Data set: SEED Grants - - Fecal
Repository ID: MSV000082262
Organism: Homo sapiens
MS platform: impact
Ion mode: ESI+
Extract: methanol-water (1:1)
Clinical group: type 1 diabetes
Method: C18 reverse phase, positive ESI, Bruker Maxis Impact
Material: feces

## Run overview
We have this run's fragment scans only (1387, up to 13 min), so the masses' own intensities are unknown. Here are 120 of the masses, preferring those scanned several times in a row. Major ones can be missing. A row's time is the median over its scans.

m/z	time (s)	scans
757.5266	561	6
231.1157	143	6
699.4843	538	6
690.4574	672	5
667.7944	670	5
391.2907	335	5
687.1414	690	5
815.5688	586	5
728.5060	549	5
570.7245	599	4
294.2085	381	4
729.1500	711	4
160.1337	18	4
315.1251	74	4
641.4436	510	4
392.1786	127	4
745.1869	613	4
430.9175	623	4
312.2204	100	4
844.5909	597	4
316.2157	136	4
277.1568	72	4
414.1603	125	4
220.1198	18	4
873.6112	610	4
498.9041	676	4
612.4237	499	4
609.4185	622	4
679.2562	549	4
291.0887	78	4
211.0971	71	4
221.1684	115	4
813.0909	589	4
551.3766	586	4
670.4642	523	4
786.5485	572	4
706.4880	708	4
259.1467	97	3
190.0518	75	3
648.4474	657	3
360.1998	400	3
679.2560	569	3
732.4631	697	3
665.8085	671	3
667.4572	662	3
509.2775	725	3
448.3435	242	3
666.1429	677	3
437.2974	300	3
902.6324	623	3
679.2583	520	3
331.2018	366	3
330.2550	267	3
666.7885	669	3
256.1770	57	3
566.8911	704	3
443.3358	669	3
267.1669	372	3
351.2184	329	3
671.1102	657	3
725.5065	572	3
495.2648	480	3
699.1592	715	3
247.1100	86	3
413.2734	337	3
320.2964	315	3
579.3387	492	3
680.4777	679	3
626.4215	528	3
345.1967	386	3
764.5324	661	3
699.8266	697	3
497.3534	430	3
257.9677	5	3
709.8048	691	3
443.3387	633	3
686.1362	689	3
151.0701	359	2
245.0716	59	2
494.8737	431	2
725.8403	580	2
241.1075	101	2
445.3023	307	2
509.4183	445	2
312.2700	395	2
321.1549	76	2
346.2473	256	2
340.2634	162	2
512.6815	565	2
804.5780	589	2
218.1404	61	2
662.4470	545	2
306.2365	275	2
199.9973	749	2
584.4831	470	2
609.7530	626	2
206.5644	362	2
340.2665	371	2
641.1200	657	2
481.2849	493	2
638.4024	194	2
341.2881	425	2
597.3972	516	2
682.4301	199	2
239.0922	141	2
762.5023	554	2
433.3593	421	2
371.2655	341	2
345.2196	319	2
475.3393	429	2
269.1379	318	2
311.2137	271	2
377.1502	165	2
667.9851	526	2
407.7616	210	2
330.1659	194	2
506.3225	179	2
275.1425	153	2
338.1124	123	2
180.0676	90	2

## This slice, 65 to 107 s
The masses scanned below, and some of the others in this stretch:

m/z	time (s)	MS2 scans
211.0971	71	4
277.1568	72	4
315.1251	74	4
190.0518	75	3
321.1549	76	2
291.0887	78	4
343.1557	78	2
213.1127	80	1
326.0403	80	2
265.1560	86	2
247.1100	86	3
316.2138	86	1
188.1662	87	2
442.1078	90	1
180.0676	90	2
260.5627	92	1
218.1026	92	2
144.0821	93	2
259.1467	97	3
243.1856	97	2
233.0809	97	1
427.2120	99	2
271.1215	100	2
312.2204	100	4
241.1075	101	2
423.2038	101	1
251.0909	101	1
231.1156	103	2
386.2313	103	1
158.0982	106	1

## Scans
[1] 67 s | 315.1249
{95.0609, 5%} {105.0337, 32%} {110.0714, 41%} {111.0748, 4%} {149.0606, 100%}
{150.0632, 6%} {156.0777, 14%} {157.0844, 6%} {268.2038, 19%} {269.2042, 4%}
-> Likely Diethylene glycol dibenzoate, O=C(OCCOCCOC(=O)c1ccccc1)c1ccccc1 (C18H18O5, [M+H]+). A better scan would help confirm this. Estimated probability 0.73.
Assigned peaks: 149.0606: C9H9O2+; 105.0337: C7H5O+ benzoyl
Candidates for C18H18O5 [M+H]+, with the chance of each: 0.73 Diethylene glycol dibenzoate, O=C(OCCOCCOC(=O)c1ccccc1)c1ccccc1; 0.27 something else

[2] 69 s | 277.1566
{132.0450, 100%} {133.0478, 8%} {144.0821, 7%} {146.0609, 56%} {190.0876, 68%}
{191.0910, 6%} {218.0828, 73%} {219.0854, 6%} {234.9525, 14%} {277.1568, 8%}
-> Best ion formula, uncertain: C15H21N2O3+. Estimated probability 0.81.
Assigned peaks: 277.1568: C15H21N2O3+ (precursor); 218.0828: C12H12NO3+; 190.0876: C11H12NO2+; 146.0609: C9H8NO+; 144.0821: C10H10N+; 132.0450: C8H6NO+
Candidates for C15H21N2O3 [M]+, with the chance of each: 0.13 C[N+](C)(C)CCOC(=O)CC1C(=O)Nc2ccccc21 (in silico); 0.87 something else

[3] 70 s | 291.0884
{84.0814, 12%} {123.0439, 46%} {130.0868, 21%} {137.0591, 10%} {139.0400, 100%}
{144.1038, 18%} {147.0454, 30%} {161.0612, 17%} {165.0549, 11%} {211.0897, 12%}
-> Candidate ion formulas, none certain: C14H16N2O3P+ 0.13. Fragments with one fitting formula: 84.0814 C5H10N+.

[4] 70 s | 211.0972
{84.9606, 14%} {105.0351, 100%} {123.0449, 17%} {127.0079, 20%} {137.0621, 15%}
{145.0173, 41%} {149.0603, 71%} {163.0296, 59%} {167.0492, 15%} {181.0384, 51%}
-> Not annotated.

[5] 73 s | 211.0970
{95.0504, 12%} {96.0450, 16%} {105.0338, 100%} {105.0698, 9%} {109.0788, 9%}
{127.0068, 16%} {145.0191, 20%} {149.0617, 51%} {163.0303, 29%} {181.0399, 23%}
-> C11H15O4+; most likely C11H14O4 as [M+H]+. No structure assigned. Estimated probability 0.91. Class: Benzene and substituted derivatives.
Assigned peaks: 149.0617: C9H9O2+; 105.0698: C8H9+; 105.0338: C7H5O+; 95.0504: C6H7O+
Candidates for C11H14O4 [M+H]+, with the chance of each: 0.32 2-(2-Hydroxyethoxy)ethyl benzoate, O=C(OCCOCCO)c1ccccc1; 0.24 2-(methoxymethoxy)ethyl benzoate, COCOCCOC(=O)c1ccccc1; 0.03 (2-hydroxy-3-methoxypropyl) benzoate, COCC(O)COC(=O)c1ccccc1; 0.41 something else

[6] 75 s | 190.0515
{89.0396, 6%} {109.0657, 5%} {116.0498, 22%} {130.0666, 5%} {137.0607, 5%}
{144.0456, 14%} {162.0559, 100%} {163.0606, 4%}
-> C10H7NO3, seen as [M+H]+. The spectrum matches Kynurenic acid, O=C(O)c1cc(=O)c2ccccc2[nH]1 (MSI level 2). Class: Organoheterocyclic compounds > Quinolines and derivatives.
Assigned peaks: 162.0559: C9H8NO2+; 144.0456: C9H6NO+; 116.0498: C8H6N+; 89.0396: C7H5+

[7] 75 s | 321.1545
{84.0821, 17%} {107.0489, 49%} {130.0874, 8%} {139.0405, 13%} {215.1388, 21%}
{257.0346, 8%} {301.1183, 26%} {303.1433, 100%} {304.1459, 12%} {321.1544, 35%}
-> Candidate ion formulas, none certain: C13H22N4NaO4+ 0.13. Losses from the precursor: H2O to 303.1433. Fragments with one fitting formula: 84.0821 C5H10N+. Possible markers: 84.0821 (lysine or pipecolate immonium).

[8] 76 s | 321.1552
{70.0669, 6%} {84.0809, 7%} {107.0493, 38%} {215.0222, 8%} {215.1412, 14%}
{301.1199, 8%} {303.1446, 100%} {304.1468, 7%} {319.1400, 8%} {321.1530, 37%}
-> Candidate ion formulas, none certain: C15H21N4O4+ 0.54. Top candidate: [M+H]+ of C15H20N4O4. If C15H21N4O4+: fragment formulas: 303.1446 C15H19N4O3+, 107.0493 C7H7O+, 84.0809 C5H10N+, 70.0669 C4H8N+. Losses from the precursor: H2O to 303.1446.

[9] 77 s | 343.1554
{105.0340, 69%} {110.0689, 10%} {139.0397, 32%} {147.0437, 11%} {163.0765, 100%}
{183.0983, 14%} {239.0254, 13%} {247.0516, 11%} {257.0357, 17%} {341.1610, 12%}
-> [M+H]+ of C20H22O5; best candidate, uncertain: Di(propylene glycol) dibenzoate, CC(COCC(C)OC(=O)c1ccccc1)OC(=O)c1ccccc1. Estimated probability 0.51.
Assigned peaks: 163.0765: C10H11O2+; 147.0437: C9H7O2+; 139.0397: C7H7O3+; 105.0340: C7H5O+
Candidates for C20H22O5 [M+H]+, with the chance of each: 0.51 Di(propylene glycol) dibenzoate, CC(COCC(C)OC(=O)c1ccccc1)OC(=O)c1ccccc1; 0.12 3-(3-benzoyloxypropoxy)propyl benzoate, O=C(OCCCOCCCOC(=O)c1ccccc1)c1ccccc1; 0.05 2-(2-benzoyloxypropoxy)propyl benzoate, CC(COC(=O)c1ccccc1)OCC(C)OC(=O)c1ccccc1; 0.32 something else

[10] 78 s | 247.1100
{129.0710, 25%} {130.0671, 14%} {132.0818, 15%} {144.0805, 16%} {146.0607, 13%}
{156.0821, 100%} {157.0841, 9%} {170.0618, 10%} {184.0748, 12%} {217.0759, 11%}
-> C13H15N2O3+; most likely C13H14N2O3 as [M+H]+. No structure assigned. Estimated probability 0.95.
Assigned peaks: 170.0618: C11H8NO+; 156.0821: C11H10N+; 146.0607: C9H8NO+; 144.0805: C10H10N+; 132.0818: C9H10N+; 130.0671: C9H8N+; 129.0710: C10H9+
Candidates for C13H14N2O3 [M+H]+, with the chance of each: 0.38 O=C(O)C1Cc2c([nH]c3ccccc23)C(CO)N1; 0.04 3-(2-acetyl-1H-indol-3-yl)-2-aminopropanoic acid, CC(=O)c1[nH]c2ccccc2c1CC(N)C(=O)O; 0.03 3-(3-acetylindol-3-yl)-2-aminopropanoic acid, CC(=O)C1(CC(N)C(=O)O)C=Nc2ccccc21; 0.55 something else

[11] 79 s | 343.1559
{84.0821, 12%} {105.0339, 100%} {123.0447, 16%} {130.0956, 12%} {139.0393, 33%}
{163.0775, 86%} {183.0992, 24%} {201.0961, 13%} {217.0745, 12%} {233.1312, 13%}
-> Fragments with one fitting formula: 84.0821 C5H10N+.

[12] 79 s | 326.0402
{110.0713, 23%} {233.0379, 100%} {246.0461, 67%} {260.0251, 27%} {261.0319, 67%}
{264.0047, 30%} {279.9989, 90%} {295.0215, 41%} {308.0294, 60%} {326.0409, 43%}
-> Likely Urothion, CSc1c(C(O)CO)sc2nc3nc(N)[nH]c(=O)c3nc12 (C11H11N5O3S2, [M+H]+). Estimated probability 0.77.
Assigned peaks: 326.0409: C11H12N5O3S2+ (precursor); 308.0294: C11H10N5O2S2+; 279.9989: C9H6N5O2S2+; 264.0047: C9H6N5OS2+; 260.0251: C10H6N5O2S+; 246.0461: C10H8N5OS+; 110.0713: C5H8N3+
Candidates for C11H11N5O3S2 [M+H]+, with the chance of each: 0.77 Urothion, CSc1c(C(O)CO)sc2nc3nc(N)[nH]c(=O)c3nc12; 0.23 something else

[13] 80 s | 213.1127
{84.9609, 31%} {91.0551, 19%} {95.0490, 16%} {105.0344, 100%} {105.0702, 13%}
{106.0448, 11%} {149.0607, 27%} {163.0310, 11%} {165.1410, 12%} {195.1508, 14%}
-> Best ion formula, uncertain: C11H17O4+. Estimated probability 0.55.
Assigned peaks: 149.0607: C9H9O2+; 105.0702: C8H9+; 105.0344: C7H5O+; 95.0490: C6H7O+; 91.0551: C7H7+

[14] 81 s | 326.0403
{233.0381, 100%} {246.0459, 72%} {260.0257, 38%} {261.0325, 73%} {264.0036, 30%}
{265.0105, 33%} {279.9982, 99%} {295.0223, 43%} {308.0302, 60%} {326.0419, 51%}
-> Likely Urothion, CSc1c(C(O)CO)sc2nc3nc(N)[nH]c(=O)c3nc12 (C11H11N5O3S2, [M+H]+). Estimated probability 0.77.
Assigned peaks: 326.0419: C11H12N5O3S2+ (precursor); 308.0302: C11H10N5O2S2+; 279.9982: C9H6N5O2S2+; 264.0036: C9H6N5OS2+; 260.0257: C10H6N5O2S+; 246.0459: C10H8N5OS+
Candidates for C11H11N5O3S2 [M+H]+, with the chance of each: 0.77 Urothion, CSc1c(C(O)CO)sc2nc3nc(N)[nH]c(=O)c3nc12; 0.23 something else

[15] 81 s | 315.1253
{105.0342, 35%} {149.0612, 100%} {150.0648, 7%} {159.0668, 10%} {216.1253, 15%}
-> Likely Diethylene glycol dibenzoate, O=C(OCCOCCOC(=O)c1ccccc1)c1ccccc1 (C18H18O5, [M+H]+). Estimated probability 0.86.
Assigned peaks: 159.0668: C7H11O4+; 149.0612: C9H9O2+; 105.0342: C7H5O+ benzoyl
Candidates for C18H18O5 [M+H]+, with the chance of each: 0.86 Diethylene glycol dibenzoate, O=C(OCCOCCOC(=O)c1ccccc1)c1ccccc1; 0.14 something else

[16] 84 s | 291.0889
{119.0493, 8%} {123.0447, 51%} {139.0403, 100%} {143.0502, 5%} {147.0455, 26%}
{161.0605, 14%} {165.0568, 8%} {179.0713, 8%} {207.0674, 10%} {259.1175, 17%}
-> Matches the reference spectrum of epicatechin. Formula C15H14O6, ion [M+H]+, structure Oc1cc(O)c2c(c1)OC(c1ccc(O)c(O)c1)C(O)C2. Ambiguous: 3`,4,4`,5,7-Pentahydroxyflavan (Oc1cc(O)c2c(c1)OC(c1ccc(O)c(O)c1)CC2O) fits too. Compound class: Phenylpropanoids and polyketides / Flavonoids.
Assigned peaks: 207.0674: C11H11O4+; 179.0713: C10H11O3+; 165.0568: C9H9O3+; 161.0605: C10H9O2+; 147.0455: C9H7O2+; 143.0502: C10H7O+; 139.0403: C7H7O3+; 123.0447: C7H7O2+; 119.0493: C8H7O+

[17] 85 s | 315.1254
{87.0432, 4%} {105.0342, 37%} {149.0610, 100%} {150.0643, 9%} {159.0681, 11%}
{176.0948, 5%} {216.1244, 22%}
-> Likely Diethylene glycol dibenzoate, O=C(OCCOCCOC(=O)c1ccccc1)c1ccccc1 (C18H18O5, [M+H]+). Estimated probability 0.84.
Assigned peaks: 159.0681: C7H11O4+; 149.0610: C9H9O2+; 105.0342: C7H5O+ benzoyl; 87.0432: C4H7O2+
Candidates for C18H18O5 [M+H]+, with the chance of each: 0.84 Diethylene glycol dibenzoate, O=C(OCCOCCOC(=O)c1ccccc1)c1ccccc1; 0.16 something else

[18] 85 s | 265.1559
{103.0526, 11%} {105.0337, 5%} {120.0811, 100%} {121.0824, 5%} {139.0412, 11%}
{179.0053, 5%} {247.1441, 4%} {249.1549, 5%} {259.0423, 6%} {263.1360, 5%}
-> C14H21N2O3+; most likely C14H20N2O3 as [M+H]+. No structure assigned. Estimated probability 0.87. Class: Carboxylic acids and derivatives.
Assigned peaks: 247.1441: C14H19N2O2+; 139.0412: C7H7O3+; 120.0811: C8H10N+; 105.0337: C7H5O+; 103.0526: C3H7N2O2+

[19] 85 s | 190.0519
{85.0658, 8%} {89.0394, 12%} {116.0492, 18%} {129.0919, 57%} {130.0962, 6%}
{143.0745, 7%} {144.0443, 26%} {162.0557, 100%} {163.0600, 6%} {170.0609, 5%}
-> C10H8NO3+; most likely C10H7NO3 as [M+H]+. No structure assigned. Estimated probability 0.93.
Assigned peaks: 162.0557: C9H8NO2+; 144.0443: C9H6NO+; 116.0492: C8H6N+; 89.0394: C7H5+
Candidates for C10H7NO3 [M+H]+, with the chance of each: 0.13 Kynurenic acid, O=C(O)c1cc(=O)c2ccccc2[nH]1; 0.09 8-hydroxy-2-quinolinecarboxylic acid, O=C(O)c1ccc2cccc(O)c2n1; 0.78 something else

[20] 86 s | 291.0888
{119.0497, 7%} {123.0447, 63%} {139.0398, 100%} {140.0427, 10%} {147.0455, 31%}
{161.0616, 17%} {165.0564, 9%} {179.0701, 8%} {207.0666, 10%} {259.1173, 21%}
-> Neutral formula C15H14O6 ([M+H]+); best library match epicatechin, SMILES Oc1cc(O)c2c(c1)OC(c1ccc(O)c(O)c1)C(O)C2. Could also be 3`,4,4`,5,7-Pentahydroxyflavan (Oc1cc(O)c2c(c1)OC(c1ccc(O)c(O)c1)CC2O). Class: Flavonoids.
Assigned peaks: 207.0666: C11H11O4+; 179.0701: C10H11O3+; 165.0564: C9H9O3+; 161.0616: C10H9O2+; 147.0455: C9H7O2+; 139.0398: C7H7O3+; 123.0447: C7H7O2+; 119.0497: C8H7O+

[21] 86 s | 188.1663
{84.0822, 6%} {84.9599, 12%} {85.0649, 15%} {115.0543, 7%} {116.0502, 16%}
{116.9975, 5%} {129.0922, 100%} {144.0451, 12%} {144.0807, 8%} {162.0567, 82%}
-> The ion is C10H22NO2+. Some main peaks are unassigned, so the spectrum may be mixed.

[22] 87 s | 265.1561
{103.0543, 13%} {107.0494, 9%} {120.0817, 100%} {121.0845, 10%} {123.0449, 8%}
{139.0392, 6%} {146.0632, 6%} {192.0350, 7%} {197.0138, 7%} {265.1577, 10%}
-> C14H21N2O3+; most likely C14H20N2O3 as [M+H]+. No structure assigned. Estimated probability 0.80. Class: Carboxylic acids and derivatives.
Assigned peaks: 265.1577: C14H21N2O3+ (precursor); 139.0392: C7H7O3+; 123.0449: C7H7O2+; 120.0817: C8H10N+; 107.0494: C7H7O+; 103.0543: C8H7+

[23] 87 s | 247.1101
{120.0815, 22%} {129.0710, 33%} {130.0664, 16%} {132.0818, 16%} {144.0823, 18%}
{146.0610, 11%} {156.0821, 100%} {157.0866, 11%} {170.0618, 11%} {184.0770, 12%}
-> C13H15N2O3+; most likely C13H14N2O3 as [M+H]+. No structure assigned. Estimated probability 0.97.
Assigned peaks: 184.0770: C12H10NO+; 170.0618: C11H8NO+; 156.0821: C11H10N+; 146.0610: C9H8NO+; 144.0823: C10H10N+; 132.0818: C9H10N+; 130.0664: C9H8N+; 129.0710: C10H9+; 120.0815: C8H10N+
Candidates for C13H14N2O3 [M+H]+, with the chance of each: 0.38 O=C(O)C1Cc2c([nH]c3ccccc23)C(CO)N1; 0.04 3-(2-acetyl-1H-indol-3-yl)-2-aminopropanoic acid, CC(=O)c1[nH]c2ccccc2c1CC(N)C(=O)O; 0.03 3-(3-acetylindol-3-yl)-2-aminopropanoic acid, CC(=O)C1(CC(N)C(=O)O)C=Nc2ccccc21; 0.55 something else

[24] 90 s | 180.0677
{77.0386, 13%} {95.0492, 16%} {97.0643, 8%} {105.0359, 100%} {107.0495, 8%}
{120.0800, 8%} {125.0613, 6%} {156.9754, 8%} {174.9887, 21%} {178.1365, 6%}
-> The ion is C9H10NO3+. Estimated probability 1.00. Class: Benzene and substituted derivatives.
Assigned peaks: 125.0613: C7H9O2+; 107.0495: C7H7O+; 105.0359: C7H5O+; 97.0643: C6H9O+; 95.0492: C6H7O+; 77.0386: C6H5+

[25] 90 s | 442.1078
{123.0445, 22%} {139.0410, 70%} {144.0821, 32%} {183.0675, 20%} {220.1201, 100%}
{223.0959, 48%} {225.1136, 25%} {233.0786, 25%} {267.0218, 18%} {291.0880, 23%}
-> Candidate ion formulas, none certain: C21H20N3O6S+ 0.15.

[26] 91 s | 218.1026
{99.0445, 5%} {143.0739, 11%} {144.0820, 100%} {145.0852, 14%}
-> Best ion formula, uncertain: C13H16NS+. Estimated probability 0.69.
Assigned peaks: 144.0820: C10H10N+

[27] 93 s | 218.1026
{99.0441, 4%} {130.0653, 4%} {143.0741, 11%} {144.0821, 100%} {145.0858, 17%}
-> Best ion formula, uncertain: C13H16NS+. Estimated probability 0.69.
Assigned peaks: 144.0821: C10H10N+; 130.0653: C9H8N+

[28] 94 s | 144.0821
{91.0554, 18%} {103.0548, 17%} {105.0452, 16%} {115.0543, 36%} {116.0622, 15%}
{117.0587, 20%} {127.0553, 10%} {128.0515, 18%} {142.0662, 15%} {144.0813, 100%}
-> The ion is C10H10N+. Estimated probability 1.00. Class: Indoles and derivatives.
Assigned peaks: 144.0813: C10H10N+ (precursor); 128.0515: C9H6N+; 127.0553: C10H7+; 115.0543: C9H7+; 103.0548: C8H7+; 91.0554: C7H7+

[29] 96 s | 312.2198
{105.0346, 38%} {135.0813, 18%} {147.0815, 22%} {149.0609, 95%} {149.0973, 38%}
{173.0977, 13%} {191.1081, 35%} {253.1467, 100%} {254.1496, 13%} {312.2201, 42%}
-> C17H30NO4+; most likely C17H30NO4 as [M]+. No structure assigned. Estimated probability 0.89.
Assigned peaks: 312.2201: C17H30NO4+ (precursor); 253.1467: C14H21O4+; 149.0973: C10H13O+; 149.0609: C9H9O2+; 147.0815: C10H11O+; 135.0813: C9H11O+; 105.0346: C7H5O+
Candidates for C17H30NO4 [M]+, with the chance of each: 0.11 C[N+](C)(C)CCOC(=O)CC1CCC(=O)C1CC=CCCO (in silico); 0.89 something else

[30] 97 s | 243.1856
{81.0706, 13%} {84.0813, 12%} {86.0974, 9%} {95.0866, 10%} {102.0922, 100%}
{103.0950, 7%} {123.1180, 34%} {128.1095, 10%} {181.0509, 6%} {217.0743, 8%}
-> Fragments with one fitting formula: 86.0974 C5H12N+, 84.0813 C5H10N+.

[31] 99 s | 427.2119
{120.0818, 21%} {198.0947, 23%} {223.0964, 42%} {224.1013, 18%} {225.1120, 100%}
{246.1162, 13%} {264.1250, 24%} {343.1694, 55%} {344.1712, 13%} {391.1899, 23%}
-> Losses from the precursor: 2 H2O to 391.1899.

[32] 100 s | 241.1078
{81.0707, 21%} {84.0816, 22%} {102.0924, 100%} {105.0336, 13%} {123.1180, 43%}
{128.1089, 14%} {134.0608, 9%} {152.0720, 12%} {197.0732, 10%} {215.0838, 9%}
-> Fragments with one fitting formula: 84.0816 C5H10N+. Possible markers: 84.0816 (lysine or pipecolate immonium).

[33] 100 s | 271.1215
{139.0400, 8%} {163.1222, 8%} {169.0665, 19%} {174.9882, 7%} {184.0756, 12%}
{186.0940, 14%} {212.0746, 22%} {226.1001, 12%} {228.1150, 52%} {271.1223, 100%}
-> The ion is C14H15N4O2+. A better scan would help confirm this. Estimated probability 0.93.
Assigned peaks: 271.1223: C14H15N4O2+ (precursor); 228.1150: C13H14N3O+; 226.1001: C13H12N3O+; 212.0746: C13H10NO2+; 186.0940: C12H12NO+; 169.0665: C12H9O+

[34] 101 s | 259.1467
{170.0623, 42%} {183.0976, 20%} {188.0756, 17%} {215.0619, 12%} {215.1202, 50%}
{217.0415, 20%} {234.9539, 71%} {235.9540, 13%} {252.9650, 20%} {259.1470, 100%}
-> Unassigned.

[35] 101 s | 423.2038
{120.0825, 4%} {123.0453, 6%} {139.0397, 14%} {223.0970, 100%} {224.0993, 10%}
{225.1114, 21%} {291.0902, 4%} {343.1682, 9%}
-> Best ion formula, uncertain: C20H32NaO8+. Estimated probability 0.86. Class: Macrolides and analogues.
Assigned peaks: 139.0397: C7H7O3+; 123.0453: C7H7O2+

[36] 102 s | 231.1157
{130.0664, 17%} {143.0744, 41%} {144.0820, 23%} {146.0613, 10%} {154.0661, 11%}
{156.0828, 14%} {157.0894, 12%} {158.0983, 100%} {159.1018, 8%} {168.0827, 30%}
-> Likely Tetrahydroharman-3-carboxylic acid, CC1NC(C(=O)O)Cc2c1[nH]c1ccccc21 (C13H14N2O2, [M+H]+). Estimated probability 0.86. Class: Harmala alkaloids.
Assigned peaks: 168.0827: C12H10N+; 158.0983: C11H12N+; 156.0828: C11H10N+; 154.0661: C11H8N+; 146.0613: C9H8NO+; 144.0820: C10H10N+; 130.0664: C9H8N+ indolylmethyl (quinolinium)
Candidates for C13H14N2O2 [M+H]+, with the chance of each: 0.86 Tetrahydroharman-3-carboxylic acid, CC1NC(C(=O)O)Cc2c1[nH]c1ccccc21; 0.14 something else

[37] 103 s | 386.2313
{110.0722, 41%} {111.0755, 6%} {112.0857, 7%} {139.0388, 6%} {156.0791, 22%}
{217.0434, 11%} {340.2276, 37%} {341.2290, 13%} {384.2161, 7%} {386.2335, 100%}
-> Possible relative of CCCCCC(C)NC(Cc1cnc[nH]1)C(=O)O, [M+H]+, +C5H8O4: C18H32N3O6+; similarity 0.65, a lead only. Losses from the precursor: CH2O2 to 340.2276.

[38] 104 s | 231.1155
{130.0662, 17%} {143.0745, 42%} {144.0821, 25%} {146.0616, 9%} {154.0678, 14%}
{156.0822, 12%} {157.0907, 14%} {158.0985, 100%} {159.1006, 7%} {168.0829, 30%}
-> Likely Tetrahydroharman-3-carboxylic acid, CC1NC(C(=O)O)Cc2c1[nH]c1ccccc21 (C13H14N2O2, [M+H]+). Estimated probability 0.86. Class: Harmala alkaloids.
Assigned peaks: 168.0829: C12H10N+; 158.0985: C11H12N+; 156.0822: C11H10N+; 154.0678: C11H8N+; 146.0616: C9H8NO+; 144.0821: C10H10N+; 130.0662: C9H8N+ indolylmethyl (quinolinium)
Candidates for C13H14N2O2 [M+H]+, with the chance of each: 0.86 Tetrahydroharman-3-carboxylic acid, CC1NC(C(=O)O)Cc2c1[nH]c1ccccc21; 0.14 something else

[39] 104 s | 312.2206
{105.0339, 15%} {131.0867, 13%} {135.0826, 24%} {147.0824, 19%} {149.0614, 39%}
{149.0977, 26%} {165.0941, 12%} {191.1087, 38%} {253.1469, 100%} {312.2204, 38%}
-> C17H30NO4+; most likely C17H30NO4 as [M]+. No structure assigned. Estimated probability 0.92.
Assigned peaks: 312.2204: C17H30NO4+ (precursor); 253.1469: C14H21O4+; 165.0941: C10H13O2+; 149.0977: C10H13O+; 149.0614: C9H9O2+; 147.0824: C10H11O+; 135.0826: C9H11O+; 131.0867: C10H11+; 105.0339: C7H5O+
Candidates for C17H30NO4 [M]+, with the chance of each: 0.11 C[N+](C)(C)CCOC(=O)CC1CCC(=O)C1CC=CCCO (in silico); 0.89 something else

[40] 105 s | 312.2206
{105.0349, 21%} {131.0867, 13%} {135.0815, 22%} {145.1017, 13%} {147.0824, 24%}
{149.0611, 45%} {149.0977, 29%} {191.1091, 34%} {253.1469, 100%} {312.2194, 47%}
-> C17H30NO4+; most likely C17H30NO4 as [M]+. No structure assigned. Estimated probability 0.92.
Assigned peaks: 312.2194: C17H30NO4+ (precursor); 253.1469: C14H21O4+; 149.0977: C10H13O+; 149.0611: C9H9O2+; 147.0824: C10H11O+; 145.1017: C11H13+; 135.0815: C9H11O+; 131.0867: C10H11+; 105.0349: C7H5O+
Candidates for C17H30NO4 [M]+, with the chance of each: 0.11 C[N+](C)(C)CCOC(=O)CC1CCC(=O)C1CC=CCCO (in silico); 0.89 something else

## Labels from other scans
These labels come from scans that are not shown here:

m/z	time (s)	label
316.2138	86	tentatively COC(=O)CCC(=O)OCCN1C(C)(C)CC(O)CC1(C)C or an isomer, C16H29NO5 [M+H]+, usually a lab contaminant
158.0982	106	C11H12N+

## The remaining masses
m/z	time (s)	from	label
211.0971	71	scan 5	probably C11H14O4 [M+H]+
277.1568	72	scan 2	tentatively C15H21N2O3+
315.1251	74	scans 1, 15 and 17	likely Diethylene glycol dibenzoate, C18H18O5 [M+H]+, usually a lab contaminant
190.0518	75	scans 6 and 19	putatively Kynurenic acid, C10H7NO3 [M+H]+
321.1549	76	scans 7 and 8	unknown
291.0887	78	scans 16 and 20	putatively epicatechin or an isomer, C15H14O6 [M+H]+
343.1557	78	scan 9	tentatively Di(propylene glycol) dibenzoate, C20H22O5 [M+H]+, usually a lab contaminant
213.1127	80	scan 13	tentatively C11H17O4+
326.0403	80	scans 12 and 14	likely Urothion, C11H11N5O3S2 [M+H]+
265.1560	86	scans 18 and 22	probably C14H20N2O3 [M+H]+
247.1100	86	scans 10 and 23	probably C13H14N2O3 [M+H]+
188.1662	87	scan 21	probably C10H22NO2+ (the spectrum may be mixed)
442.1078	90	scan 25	unknown
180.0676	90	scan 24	C9H10NO3+
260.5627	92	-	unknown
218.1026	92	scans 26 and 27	tentatively C13H16NS+
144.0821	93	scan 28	C10H10N+
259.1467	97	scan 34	unknown
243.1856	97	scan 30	unknown
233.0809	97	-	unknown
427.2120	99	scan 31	unknown
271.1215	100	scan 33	probably C14H15N4O2+
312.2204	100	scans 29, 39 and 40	probably C17H30NO4 [M]+
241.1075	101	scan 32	unknown
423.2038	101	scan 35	tentatively C20H32NaO8+
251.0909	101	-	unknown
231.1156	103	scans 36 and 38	likely Tetrahydroharman-3-carboxylic acid, C13H14N2O2 [M+H]+
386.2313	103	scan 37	unknown